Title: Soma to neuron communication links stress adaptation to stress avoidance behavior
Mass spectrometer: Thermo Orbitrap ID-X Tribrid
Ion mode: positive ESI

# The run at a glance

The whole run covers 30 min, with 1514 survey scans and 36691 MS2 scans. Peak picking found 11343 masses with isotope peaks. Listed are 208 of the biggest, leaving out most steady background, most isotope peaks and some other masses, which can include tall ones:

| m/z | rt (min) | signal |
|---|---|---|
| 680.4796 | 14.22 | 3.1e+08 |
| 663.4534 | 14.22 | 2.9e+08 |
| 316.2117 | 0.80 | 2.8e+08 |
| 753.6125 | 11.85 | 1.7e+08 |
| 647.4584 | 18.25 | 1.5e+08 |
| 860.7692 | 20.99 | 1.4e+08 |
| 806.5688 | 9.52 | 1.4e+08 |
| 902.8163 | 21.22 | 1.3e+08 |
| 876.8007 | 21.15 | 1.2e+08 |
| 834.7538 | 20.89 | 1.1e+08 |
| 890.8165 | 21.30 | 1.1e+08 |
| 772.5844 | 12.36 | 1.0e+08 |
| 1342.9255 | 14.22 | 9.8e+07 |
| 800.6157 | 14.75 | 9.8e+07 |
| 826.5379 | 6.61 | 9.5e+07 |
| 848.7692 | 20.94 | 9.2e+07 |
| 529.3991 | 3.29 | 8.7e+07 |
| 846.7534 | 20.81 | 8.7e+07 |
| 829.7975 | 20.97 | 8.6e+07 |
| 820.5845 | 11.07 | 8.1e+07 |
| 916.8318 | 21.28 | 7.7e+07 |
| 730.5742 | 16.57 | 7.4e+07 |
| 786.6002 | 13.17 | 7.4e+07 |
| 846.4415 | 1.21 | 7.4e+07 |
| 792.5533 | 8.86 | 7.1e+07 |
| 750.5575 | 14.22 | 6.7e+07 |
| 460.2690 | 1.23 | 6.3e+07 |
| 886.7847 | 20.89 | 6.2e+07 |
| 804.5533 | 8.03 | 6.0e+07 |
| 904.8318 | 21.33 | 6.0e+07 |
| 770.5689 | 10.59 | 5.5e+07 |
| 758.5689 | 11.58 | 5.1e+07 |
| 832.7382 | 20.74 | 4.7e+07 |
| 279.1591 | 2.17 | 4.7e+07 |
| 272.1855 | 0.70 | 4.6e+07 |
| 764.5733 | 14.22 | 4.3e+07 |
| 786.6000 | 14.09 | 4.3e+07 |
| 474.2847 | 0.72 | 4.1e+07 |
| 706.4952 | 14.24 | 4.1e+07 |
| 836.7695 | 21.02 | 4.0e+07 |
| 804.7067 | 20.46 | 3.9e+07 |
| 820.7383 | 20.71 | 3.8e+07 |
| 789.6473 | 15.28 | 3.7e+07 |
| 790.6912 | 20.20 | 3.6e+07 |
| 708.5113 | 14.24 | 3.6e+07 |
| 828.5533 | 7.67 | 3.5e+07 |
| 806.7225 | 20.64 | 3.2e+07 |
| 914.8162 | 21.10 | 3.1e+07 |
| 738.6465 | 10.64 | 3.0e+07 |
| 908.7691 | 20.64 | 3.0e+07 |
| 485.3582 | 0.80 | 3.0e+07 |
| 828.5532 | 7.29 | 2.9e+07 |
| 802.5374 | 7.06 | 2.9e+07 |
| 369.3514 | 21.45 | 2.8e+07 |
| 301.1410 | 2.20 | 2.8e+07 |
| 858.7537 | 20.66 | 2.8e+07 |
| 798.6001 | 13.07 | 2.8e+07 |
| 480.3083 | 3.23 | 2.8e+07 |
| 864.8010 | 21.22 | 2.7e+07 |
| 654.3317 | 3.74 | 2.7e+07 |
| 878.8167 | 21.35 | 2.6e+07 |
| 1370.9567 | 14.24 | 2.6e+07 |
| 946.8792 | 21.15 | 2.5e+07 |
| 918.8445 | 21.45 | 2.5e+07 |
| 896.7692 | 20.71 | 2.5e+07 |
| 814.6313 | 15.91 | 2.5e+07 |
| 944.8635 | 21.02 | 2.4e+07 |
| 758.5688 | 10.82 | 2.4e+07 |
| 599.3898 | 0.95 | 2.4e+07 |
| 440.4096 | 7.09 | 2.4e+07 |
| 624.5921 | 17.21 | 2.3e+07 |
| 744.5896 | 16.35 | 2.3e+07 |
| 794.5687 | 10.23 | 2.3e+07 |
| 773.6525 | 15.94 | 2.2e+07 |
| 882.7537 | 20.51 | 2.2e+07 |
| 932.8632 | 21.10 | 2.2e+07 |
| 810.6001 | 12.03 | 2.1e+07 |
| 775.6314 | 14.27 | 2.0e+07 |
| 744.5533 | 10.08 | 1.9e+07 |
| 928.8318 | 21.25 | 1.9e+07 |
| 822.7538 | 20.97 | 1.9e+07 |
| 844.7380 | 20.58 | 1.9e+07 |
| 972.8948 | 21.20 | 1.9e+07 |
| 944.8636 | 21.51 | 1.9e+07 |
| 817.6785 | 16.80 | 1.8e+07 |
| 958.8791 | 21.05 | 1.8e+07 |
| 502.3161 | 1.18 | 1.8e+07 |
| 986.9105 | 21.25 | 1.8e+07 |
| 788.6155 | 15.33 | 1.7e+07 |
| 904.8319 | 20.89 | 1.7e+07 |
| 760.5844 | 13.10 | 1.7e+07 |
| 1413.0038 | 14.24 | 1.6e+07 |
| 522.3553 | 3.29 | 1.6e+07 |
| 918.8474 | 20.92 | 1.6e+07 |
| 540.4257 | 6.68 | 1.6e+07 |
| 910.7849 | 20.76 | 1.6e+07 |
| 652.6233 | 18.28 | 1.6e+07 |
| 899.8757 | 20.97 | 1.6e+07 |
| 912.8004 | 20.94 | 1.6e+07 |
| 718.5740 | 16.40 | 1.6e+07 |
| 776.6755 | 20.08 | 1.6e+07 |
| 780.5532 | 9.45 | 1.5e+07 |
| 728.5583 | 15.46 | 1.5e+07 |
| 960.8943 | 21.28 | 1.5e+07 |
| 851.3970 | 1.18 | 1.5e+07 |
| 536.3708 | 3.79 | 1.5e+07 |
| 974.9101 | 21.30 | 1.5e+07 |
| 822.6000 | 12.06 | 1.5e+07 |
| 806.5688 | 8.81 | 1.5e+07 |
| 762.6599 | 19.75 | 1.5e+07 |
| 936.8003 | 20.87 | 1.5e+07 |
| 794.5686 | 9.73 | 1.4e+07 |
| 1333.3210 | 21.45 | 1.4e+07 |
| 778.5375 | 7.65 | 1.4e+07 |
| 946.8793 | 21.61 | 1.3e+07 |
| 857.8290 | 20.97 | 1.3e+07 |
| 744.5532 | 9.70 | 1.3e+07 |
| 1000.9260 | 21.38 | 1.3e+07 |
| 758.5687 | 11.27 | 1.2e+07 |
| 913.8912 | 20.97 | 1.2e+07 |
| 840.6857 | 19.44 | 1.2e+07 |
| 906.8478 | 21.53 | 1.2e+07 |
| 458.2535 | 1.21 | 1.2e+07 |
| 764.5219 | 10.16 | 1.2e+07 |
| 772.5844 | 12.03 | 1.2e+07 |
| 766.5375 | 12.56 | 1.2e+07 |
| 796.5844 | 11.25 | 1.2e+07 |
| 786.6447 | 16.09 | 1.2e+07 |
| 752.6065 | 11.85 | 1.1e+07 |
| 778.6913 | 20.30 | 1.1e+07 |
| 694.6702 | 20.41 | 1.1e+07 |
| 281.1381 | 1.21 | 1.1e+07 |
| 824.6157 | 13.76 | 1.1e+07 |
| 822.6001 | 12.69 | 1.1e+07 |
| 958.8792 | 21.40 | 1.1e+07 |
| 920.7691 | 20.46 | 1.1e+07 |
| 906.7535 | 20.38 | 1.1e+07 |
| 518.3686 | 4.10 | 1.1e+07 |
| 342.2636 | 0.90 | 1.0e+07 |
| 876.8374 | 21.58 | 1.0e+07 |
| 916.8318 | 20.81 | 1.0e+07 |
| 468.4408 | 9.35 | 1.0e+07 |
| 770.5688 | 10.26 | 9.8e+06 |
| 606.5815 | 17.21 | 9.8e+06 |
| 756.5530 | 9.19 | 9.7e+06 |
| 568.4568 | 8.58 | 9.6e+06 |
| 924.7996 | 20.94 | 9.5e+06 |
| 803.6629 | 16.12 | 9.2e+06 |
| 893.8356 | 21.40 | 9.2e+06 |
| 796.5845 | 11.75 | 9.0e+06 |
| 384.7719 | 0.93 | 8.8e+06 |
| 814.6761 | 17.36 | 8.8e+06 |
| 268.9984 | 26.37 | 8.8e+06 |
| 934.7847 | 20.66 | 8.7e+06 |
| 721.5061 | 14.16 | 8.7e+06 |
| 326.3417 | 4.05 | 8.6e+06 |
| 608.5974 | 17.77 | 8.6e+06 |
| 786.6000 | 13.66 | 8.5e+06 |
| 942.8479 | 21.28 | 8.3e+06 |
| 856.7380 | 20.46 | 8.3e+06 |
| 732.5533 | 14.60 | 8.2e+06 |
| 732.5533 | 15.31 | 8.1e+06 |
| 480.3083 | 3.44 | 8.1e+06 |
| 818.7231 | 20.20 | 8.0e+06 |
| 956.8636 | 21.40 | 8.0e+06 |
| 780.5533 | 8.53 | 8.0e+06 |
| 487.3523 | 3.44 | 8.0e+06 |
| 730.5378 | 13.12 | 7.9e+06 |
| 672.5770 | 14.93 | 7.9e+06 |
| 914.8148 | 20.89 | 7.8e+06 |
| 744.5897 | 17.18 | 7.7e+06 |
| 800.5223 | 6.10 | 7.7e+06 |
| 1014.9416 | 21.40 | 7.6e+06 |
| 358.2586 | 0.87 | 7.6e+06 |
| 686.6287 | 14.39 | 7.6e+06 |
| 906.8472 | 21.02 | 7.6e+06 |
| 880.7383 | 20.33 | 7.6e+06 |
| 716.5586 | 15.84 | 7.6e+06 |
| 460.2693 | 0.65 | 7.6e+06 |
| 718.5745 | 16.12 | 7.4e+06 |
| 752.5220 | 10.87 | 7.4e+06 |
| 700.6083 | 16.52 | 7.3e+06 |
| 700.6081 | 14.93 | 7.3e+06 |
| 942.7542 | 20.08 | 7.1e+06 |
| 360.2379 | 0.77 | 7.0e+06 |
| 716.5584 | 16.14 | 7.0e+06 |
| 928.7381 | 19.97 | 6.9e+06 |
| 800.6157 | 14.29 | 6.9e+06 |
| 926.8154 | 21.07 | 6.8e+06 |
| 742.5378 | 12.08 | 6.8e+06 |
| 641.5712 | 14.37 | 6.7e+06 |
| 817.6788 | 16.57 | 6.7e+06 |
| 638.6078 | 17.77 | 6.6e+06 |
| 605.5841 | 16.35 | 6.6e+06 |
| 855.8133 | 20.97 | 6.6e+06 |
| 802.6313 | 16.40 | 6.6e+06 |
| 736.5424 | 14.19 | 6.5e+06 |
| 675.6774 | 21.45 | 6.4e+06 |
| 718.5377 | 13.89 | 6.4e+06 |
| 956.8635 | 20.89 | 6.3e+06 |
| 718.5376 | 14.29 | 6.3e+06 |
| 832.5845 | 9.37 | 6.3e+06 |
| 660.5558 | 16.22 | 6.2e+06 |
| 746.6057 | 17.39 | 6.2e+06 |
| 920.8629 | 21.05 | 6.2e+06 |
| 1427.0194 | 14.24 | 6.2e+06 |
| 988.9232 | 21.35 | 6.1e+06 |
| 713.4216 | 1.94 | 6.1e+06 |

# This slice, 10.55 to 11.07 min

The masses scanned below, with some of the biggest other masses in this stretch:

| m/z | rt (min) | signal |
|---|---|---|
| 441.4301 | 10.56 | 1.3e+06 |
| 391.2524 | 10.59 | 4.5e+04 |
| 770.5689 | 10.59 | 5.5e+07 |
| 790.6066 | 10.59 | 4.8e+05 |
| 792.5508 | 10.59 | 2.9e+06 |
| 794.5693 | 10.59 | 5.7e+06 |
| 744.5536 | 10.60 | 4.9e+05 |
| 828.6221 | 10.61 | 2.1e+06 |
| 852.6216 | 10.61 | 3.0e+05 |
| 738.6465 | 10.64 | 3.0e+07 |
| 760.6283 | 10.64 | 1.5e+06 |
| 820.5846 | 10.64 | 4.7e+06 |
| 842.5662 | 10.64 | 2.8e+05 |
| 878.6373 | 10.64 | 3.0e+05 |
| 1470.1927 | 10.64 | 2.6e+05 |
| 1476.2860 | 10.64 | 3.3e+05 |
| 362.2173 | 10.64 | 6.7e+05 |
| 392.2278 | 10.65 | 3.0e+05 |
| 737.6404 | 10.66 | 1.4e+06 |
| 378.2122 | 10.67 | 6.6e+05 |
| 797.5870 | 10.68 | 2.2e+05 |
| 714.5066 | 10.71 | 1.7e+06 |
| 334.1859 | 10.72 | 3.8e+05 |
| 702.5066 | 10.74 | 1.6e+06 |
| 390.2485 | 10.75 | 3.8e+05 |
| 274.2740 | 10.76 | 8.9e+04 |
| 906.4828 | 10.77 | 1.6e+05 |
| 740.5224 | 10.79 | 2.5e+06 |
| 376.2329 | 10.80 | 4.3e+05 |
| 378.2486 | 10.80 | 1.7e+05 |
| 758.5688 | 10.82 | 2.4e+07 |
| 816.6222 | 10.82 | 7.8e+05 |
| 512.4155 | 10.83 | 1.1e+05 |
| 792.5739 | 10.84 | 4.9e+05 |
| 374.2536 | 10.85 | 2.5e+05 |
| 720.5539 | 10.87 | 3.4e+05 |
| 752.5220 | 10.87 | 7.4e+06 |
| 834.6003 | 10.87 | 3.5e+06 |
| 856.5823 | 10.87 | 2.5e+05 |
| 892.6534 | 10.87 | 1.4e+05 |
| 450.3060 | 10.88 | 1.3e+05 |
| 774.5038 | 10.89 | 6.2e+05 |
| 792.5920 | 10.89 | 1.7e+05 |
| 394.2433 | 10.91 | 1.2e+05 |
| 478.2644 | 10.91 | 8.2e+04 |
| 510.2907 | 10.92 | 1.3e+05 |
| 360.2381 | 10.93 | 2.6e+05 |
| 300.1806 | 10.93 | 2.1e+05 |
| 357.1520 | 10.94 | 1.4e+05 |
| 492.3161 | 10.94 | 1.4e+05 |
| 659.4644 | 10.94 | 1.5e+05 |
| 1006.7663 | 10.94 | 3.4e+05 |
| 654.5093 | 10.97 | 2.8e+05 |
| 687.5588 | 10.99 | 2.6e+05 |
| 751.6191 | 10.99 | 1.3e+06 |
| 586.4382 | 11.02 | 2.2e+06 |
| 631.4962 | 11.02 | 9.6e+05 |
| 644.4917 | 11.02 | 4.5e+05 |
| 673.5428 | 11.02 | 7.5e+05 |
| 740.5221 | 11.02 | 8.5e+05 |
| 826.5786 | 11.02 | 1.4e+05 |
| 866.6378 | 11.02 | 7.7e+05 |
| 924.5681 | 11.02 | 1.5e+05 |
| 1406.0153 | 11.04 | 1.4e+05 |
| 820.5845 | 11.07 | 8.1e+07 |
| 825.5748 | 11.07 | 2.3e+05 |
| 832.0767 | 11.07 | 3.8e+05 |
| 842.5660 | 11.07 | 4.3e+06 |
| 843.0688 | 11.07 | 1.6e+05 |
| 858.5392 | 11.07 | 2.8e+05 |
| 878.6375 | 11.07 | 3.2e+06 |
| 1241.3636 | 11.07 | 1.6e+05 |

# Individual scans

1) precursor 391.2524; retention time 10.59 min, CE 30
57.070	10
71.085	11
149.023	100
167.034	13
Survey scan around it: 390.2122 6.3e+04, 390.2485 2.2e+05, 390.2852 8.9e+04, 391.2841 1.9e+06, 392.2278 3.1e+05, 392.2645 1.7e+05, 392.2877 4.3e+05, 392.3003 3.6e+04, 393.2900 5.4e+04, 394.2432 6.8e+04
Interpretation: By mass alone: 71.085 C5H11+, 57.070 C4H9+. The spectrum may be mixed.

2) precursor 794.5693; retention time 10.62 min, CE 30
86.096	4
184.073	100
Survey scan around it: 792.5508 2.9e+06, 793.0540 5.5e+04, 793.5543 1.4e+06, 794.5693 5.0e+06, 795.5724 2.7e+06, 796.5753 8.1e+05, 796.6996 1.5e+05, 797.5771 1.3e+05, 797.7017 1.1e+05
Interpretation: Ion formula C45H81NO8P+; adduct and structure open. Estimated probability 1.00. Class: Glycerophospholipids.

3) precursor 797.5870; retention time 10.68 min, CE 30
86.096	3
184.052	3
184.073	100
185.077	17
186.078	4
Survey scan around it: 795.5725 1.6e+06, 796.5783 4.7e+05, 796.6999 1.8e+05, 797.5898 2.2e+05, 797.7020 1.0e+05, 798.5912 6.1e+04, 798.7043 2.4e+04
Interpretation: Ion formula probably C45H83NO8P+.

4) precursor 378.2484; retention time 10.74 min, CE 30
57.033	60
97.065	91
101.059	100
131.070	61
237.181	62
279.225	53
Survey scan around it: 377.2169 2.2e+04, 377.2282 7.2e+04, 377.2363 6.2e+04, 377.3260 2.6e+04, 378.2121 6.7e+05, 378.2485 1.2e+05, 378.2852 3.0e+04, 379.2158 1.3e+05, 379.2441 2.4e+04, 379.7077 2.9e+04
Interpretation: Ion formula probably C18H36NO7+. A better scan would help confirm this. Estimated probability 0.90. The spectrum may be mixed.

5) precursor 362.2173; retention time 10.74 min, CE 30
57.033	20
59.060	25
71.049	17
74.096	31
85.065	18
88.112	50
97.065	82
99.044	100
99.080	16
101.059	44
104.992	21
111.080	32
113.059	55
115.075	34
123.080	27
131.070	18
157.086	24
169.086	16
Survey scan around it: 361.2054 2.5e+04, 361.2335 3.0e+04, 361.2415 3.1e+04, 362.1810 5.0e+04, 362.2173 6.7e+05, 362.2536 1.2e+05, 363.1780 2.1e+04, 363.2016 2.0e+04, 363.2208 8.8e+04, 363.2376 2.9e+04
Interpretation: Ion formula C17H32NO7+; adduct and structure open. A better scan would help confirm this. Estimated probability 0.93.

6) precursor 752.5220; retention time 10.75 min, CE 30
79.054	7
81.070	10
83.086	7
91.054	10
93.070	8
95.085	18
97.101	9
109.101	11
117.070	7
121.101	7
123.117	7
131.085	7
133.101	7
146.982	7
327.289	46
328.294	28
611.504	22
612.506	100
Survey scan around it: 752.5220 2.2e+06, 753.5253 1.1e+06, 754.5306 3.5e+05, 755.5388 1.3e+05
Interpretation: Precursor loses C2H8NO4P to 611.504. Ion formula C42H75NO8P+; adduct and structure open.

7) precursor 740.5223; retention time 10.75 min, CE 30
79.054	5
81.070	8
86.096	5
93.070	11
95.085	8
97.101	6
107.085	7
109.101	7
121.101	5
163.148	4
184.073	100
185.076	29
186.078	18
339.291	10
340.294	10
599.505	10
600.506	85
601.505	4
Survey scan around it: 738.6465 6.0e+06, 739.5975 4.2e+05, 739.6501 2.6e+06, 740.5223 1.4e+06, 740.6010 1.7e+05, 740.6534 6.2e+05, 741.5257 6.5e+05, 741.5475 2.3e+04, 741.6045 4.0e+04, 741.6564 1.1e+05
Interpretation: Ion formula probably C41H75NO8P+.

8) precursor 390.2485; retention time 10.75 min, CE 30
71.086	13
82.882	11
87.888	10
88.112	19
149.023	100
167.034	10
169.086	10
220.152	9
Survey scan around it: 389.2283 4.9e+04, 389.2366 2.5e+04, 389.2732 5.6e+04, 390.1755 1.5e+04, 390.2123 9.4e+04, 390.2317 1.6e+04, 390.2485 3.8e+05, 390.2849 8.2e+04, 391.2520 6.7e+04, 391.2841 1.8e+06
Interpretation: By mass alone: 88.112 C5H14N+, 71.086 C5H11+.

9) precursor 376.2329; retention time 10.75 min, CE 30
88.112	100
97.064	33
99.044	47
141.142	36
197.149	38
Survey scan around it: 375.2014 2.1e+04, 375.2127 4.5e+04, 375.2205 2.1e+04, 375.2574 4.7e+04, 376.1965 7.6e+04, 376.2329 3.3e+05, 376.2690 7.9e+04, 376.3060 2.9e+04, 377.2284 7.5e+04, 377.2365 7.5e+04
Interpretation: Ion formula probably C18H34NO7+. A better scan would help confirm this. Estimated probability 0.84.

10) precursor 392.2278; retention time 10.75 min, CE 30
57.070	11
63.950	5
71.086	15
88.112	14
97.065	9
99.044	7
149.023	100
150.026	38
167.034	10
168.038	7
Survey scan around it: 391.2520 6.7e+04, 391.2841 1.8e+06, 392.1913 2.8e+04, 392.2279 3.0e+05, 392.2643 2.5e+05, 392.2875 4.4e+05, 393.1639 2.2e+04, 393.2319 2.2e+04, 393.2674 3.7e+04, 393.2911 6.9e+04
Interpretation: Ion formula probably C18H34NO8+. The call may need more than this one scan. Estimated probability 0.73. The spectrum may be mixed.

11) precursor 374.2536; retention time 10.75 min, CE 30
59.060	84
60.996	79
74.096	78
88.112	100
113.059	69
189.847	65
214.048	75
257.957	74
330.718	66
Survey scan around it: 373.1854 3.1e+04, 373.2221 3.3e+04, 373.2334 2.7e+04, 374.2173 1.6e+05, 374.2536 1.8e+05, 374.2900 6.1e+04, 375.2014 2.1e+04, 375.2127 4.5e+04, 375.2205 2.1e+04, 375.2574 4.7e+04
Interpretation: Ion formula probably C19H36NO6+. A better scan would help confirm this. Much of the strong signal is not assigned to this ion. The spectrum may be mixed.

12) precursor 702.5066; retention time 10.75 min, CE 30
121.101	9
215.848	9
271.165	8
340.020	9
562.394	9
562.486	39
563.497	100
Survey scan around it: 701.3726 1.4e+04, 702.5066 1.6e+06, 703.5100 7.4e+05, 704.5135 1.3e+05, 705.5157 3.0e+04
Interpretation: Ion formula probably C38H73NO8P+.

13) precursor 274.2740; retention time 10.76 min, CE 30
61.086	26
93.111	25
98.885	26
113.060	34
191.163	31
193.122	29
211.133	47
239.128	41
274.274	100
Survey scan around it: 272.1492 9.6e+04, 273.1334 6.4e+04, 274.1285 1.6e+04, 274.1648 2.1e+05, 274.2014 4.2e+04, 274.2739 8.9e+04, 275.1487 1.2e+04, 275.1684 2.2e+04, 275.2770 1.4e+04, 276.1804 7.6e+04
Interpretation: Ion formula probably C16H36NO2+. Much of the strong signal is not assigned to this ion. The spectrum may be mixed.

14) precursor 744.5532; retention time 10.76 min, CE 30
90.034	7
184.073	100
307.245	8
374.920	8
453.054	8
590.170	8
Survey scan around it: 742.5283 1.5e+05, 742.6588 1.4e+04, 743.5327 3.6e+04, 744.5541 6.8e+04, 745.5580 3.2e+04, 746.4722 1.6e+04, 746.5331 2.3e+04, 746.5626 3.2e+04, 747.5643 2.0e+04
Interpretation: Ion formula probably C41H79NO8P+. Estimated probability 0.80. Class: Glycerophospholipids.

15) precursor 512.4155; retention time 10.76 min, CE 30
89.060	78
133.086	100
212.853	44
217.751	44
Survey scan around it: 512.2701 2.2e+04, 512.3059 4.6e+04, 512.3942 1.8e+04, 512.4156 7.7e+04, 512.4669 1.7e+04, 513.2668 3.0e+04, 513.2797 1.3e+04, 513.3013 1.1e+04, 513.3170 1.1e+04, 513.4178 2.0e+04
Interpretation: C26H58NO8+; most likely C26H54O8 as [M+NH4]+. No structure assigned. Estimated probability 0.72. Class: Organooxygen compounds. The spectrum may be mixed.
Candidates for C26H54O8 [M+NH4]+, with the chance of each: Dodecylheptaglycol, CCCCCCCCCCCCOCCOCCOCCOCCOCCOCCOCCO, p=0.26; CCCCCCOCCOCCOCCOCCOCCOCCOCCOCCCCCC, p=0.08; CCCCCCCOCCOCCOCCOCCOCCOCCOCCOCCCCC, p=0.06; not listed, p=0.60

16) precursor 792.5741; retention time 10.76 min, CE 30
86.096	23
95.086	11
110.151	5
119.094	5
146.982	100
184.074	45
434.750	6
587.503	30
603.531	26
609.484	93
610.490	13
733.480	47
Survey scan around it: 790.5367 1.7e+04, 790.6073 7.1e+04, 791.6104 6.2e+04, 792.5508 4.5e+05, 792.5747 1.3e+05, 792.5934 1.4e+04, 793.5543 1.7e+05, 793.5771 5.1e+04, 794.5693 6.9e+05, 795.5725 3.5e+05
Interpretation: Ion formula probably C42H83NO10P+. Estimated probability 0.50. The spectrum may be mixed.

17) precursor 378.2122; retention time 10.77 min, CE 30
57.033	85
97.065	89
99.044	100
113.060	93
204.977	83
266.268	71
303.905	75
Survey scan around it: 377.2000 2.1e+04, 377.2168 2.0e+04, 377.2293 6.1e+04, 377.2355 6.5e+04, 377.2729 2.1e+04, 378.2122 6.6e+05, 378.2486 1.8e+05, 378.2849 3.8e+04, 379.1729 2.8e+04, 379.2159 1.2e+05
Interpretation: C17H32NO8+; most likely C17H28O8 as [M+NH4]+. No structure assigned. A better scan would help confirm this. Estimated probability 0.86.
Candidates for C17H28O8 [M+NH4]+, with the chance of each: C(OCC(COCC1CO1)(COCC1CO1)COCC1CO1)C1CO1, p=0.34; CCC(=O)OCC(COC(=O)CC)(COC(=O)CC)COC(=O)CC, p=0.05; not listed, p=0.61

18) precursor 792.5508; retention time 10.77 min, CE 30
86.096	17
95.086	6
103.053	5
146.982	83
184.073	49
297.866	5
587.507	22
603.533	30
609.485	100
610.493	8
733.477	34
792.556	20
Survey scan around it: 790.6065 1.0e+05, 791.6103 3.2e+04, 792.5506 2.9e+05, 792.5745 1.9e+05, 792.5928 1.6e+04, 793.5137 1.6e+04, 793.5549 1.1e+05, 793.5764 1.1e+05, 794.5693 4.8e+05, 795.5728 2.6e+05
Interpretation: Precursor loses C3H9N to 733.477. Ion formula probably C43H80NNaO8P+. Estimated probability 0.57.

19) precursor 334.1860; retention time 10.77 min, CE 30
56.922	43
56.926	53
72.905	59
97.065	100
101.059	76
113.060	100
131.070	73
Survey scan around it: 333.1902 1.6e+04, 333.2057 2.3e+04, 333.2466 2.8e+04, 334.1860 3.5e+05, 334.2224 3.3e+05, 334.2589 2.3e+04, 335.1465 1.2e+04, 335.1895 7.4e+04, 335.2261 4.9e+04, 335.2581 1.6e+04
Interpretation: C15H28NO7+; most likely C15H24O7 as [M+NH4]+. No structure assigned. A better scan would help confirm this. Estimated probability 0.75. The spectrum may be mixed.

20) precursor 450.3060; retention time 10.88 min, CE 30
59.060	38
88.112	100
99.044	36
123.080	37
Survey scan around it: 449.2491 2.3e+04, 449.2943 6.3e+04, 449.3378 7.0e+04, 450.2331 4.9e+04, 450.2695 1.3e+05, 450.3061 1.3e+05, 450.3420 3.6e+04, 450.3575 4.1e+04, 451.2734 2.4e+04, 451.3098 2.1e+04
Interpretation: Ion formula probably C22H44NO8+. Another ion of the same compound would help confirm this. Estimated probability 0.69. The spectrum may be mixed.

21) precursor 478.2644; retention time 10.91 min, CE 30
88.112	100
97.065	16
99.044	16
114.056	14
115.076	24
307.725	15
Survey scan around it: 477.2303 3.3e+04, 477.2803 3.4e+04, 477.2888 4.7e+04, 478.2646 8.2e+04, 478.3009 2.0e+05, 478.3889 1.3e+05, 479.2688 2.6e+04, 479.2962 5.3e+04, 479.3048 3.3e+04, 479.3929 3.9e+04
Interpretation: By mass alone: 99.044 C5H7O2+, 88.112 C5H14N+. Tentative formulas, best first: C22H40NO10+, score 0.49. The spectrum may be mixed.

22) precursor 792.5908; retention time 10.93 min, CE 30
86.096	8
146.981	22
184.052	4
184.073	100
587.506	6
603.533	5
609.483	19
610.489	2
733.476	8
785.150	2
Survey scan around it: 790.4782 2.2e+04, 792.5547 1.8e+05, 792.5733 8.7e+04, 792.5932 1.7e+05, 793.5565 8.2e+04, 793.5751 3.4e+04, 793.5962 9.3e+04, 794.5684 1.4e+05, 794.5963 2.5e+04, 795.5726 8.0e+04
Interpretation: Likely the lipid PC O-38:6 (C46H82NO7P, [M+H]+). Estimated probability 0.88. The spectrum may be mixed.

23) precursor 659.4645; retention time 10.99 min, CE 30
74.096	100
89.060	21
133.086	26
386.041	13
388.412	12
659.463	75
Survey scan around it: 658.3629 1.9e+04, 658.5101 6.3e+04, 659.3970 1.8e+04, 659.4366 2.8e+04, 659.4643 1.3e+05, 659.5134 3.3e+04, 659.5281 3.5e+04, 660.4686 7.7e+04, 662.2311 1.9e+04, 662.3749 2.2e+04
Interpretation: Ion formula probably C41H64NaO5+. Another ion of the same compound would help confirm this.

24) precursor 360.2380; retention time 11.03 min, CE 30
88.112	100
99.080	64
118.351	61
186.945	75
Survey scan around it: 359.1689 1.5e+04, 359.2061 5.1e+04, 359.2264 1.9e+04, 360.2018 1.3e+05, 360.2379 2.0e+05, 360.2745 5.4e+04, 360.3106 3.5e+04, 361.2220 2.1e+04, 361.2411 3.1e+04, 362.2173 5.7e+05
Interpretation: Ion formula probably C18H34NO6+. Another ion of the same compound would help confirm this. Estimated probability 0.89. The spectrum may be mixed.

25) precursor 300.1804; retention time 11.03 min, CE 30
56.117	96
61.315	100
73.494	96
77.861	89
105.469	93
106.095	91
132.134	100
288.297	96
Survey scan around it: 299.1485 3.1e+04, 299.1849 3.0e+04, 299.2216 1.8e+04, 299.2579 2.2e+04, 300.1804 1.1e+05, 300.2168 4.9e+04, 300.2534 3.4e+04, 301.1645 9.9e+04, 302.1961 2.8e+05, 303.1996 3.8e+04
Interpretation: Ion formula probably C15H26NO5+. A better scan would help confirm this. Much of the strong signal is not assigned to this ion.

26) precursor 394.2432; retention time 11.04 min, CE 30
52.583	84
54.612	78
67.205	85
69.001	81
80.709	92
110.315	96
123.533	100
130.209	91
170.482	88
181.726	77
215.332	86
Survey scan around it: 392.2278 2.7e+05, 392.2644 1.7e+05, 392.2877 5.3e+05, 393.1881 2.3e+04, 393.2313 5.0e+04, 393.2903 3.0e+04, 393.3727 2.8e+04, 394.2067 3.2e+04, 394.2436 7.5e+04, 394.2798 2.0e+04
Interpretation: Ion formula probably C18H36NO8+. Another ion of the same compound would help confirm this. Much of the strong signal is not assigned to this ion.

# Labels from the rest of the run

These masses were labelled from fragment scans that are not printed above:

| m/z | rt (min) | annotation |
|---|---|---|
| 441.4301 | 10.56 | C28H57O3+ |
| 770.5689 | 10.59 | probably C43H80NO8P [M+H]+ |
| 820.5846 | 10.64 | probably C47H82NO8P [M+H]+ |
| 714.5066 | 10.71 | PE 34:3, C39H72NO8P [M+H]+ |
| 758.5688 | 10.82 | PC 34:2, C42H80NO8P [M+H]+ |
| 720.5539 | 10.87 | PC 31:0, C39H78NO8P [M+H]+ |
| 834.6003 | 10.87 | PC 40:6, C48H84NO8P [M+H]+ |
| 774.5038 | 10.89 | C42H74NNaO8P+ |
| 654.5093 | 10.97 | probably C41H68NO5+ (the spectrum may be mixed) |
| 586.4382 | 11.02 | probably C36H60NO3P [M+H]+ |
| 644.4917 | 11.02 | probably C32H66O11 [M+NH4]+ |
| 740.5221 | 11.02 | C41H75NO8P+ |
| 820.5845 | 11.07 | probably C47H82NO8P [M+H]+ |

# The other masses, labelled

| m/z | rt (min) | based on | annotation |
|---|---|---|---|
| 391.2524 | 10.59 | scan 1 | no label |
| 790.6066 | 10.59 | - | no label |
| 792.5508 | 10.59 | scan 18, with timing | probably [M+Na]+ of the molecule that gives 770.5689 (C43H80NO8P) |
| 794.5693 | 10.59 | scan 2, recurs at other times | C45H81NO8P+ (perhaps background, or a peak's tail) |
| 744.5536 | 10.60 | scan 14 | tentatively C41H79NO8P+ |
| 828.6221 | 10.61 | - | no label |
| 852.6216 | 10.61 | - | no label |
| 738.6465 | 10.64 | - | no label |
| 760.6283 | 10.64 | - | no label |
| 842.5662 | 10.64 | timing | probably [M+Na]+ of the molecule that gives 820.5846 (C47H82NO8P) |
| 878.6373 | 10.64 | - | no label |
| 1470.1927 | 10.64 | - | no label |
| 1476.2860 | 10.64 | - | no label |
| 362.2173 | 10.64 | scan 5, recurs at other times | probably C17H32NO7+ (perhaps background, or a peak's tail) |
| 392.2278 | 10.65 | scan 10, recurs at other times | tentatively C18H34NO8+ (the spectrum may be mixed) (perhaps background, or a peak's tail) |
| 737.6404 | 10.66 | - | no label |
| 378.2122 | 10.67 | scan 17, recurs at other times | probably C17H28O8 [M+NH4]+ (perhaps background, or a peak's tail) |
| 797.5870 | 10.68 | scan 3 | perhaps an isotope peak of C45H83NO8P+ |
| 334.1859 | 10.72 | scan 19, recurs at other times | probably C15H24O7 [M+NH4]+ (the spectrum may be mixed) (perhaps background, or a peak's tail) |
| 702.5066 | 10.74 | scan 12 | tentatively C38H73NO8P+ |
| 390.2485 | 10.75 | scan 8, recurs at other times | no label (perhaps background, or a peak's tail) |
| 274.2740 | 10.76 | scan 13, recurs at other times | tentatively C16H36NO2+ (the spectrum may be mixed) (perhaps background, or a peak's tail) |
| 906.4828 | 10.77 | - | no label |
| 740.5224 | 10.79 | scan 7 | tentatively C41H75NO8P+ |
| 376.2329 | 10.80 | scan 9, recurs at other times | tentatively C18H34NO7+ (perhaps background, or a peak's tail) |
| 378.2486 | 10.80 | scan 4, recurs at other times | tentatively C18H36NO7+ (the spectrum may be mixed) (perhaps background, or a peak's tail) |
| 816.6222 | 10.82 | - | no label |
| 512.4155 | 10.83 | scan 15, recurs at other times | probably C26H54O8 [M+NH4]+ (the spectrum may be mixed) (perhaps background, or a peak's tail) |
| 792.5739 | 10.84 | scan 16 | tentatively C42H83NO10P+ (the spectrum may be mixed) |
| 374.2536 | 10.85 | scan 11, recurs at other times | tentatively C19H36NO6+ (the spectrum may be mixed) (perhaps background, or a peak's tail) |
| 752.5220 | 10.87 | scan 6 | probably C42H75NO8P+ |
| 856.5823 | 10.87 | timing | probably [M+Na]+ of the molecule that gives 834.6003 (PC 40:6) |
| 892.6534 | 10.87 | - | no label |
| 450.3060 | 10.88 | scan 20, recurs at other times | tentatively C22H44NO8+ (the spectrum may be mixed) (perhaps background, or a peak's tail) |
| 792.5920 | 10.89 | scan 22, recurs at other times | likely PC O-38:6, C46H82NO7P [M+H]+ (the spectrum may be mixed) (perhaps background, or a peak's tail) |
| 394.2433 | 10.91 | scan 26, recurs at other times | tentatively C18H36NO8+ (the spectrum may be mixed) (perhaps background, or a peak's tail) |
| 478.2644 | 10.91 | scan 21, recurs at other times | no label (perhaps background, or a peak's tail) |
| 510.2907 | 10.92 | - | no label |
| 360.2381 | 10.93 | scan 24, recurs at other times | tentatively C18H34NO6+ (the spectrum may be mixed) (perhaps background, or a peak's tail) |
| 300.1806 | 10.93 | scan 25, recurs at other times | tentatively C15H26NO5+ (the spectrum may be mixed) (perhaps background, or a peak's tail) |
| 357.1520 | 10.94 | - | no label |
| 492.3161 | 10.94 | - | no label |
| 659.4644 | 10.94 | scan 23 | tentatively C41H64NaO5+ |
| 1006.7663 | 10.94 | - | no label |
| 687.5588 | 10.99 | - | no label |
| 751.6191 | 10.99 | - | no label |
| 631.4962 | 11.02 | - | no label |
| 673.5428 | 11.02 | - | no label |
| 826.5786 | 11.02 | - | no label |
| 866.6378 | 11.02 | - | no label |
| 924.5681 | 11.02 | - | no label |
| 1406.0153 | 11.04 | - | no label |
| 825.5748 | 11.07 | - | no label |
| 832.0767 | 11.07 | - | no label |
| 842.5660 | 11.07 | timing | probably [M+Na]+ of the molecule that gives 820.5845 (C47H82NO8P) |
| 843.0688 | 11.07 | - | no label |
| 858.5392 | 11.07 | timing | probably [M+K]+ of the molecule that gives 820.5845 (C47H82NO8P) |
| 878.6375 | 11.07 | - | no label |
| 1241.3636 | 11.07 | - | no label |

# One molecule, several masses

- At 10.59 min, 2 masses probably come from one molecule, C43H80NO8P: 770.5689 [M+H]+ and 792.5508 [M+Na]+.
- At 10.64 min, 2 masses probably come from one molecule, C47H82NO8P: 820.5846 [M+H]+ and 842.5662 [M+Na]+.
- At 10.87 min, 2 masses probably come from one molecule, PC 40:6 (C48H84NO8P): 834.6003 [M+H]+ and 856.5823 [M+Na]+.
- At 11.07 min, 3 masses probably come from one molecule, C47H82NO8P: 820.5845 [M+H]+, 842.5660 [M+Na]+ and 858.5392 [M+K]+.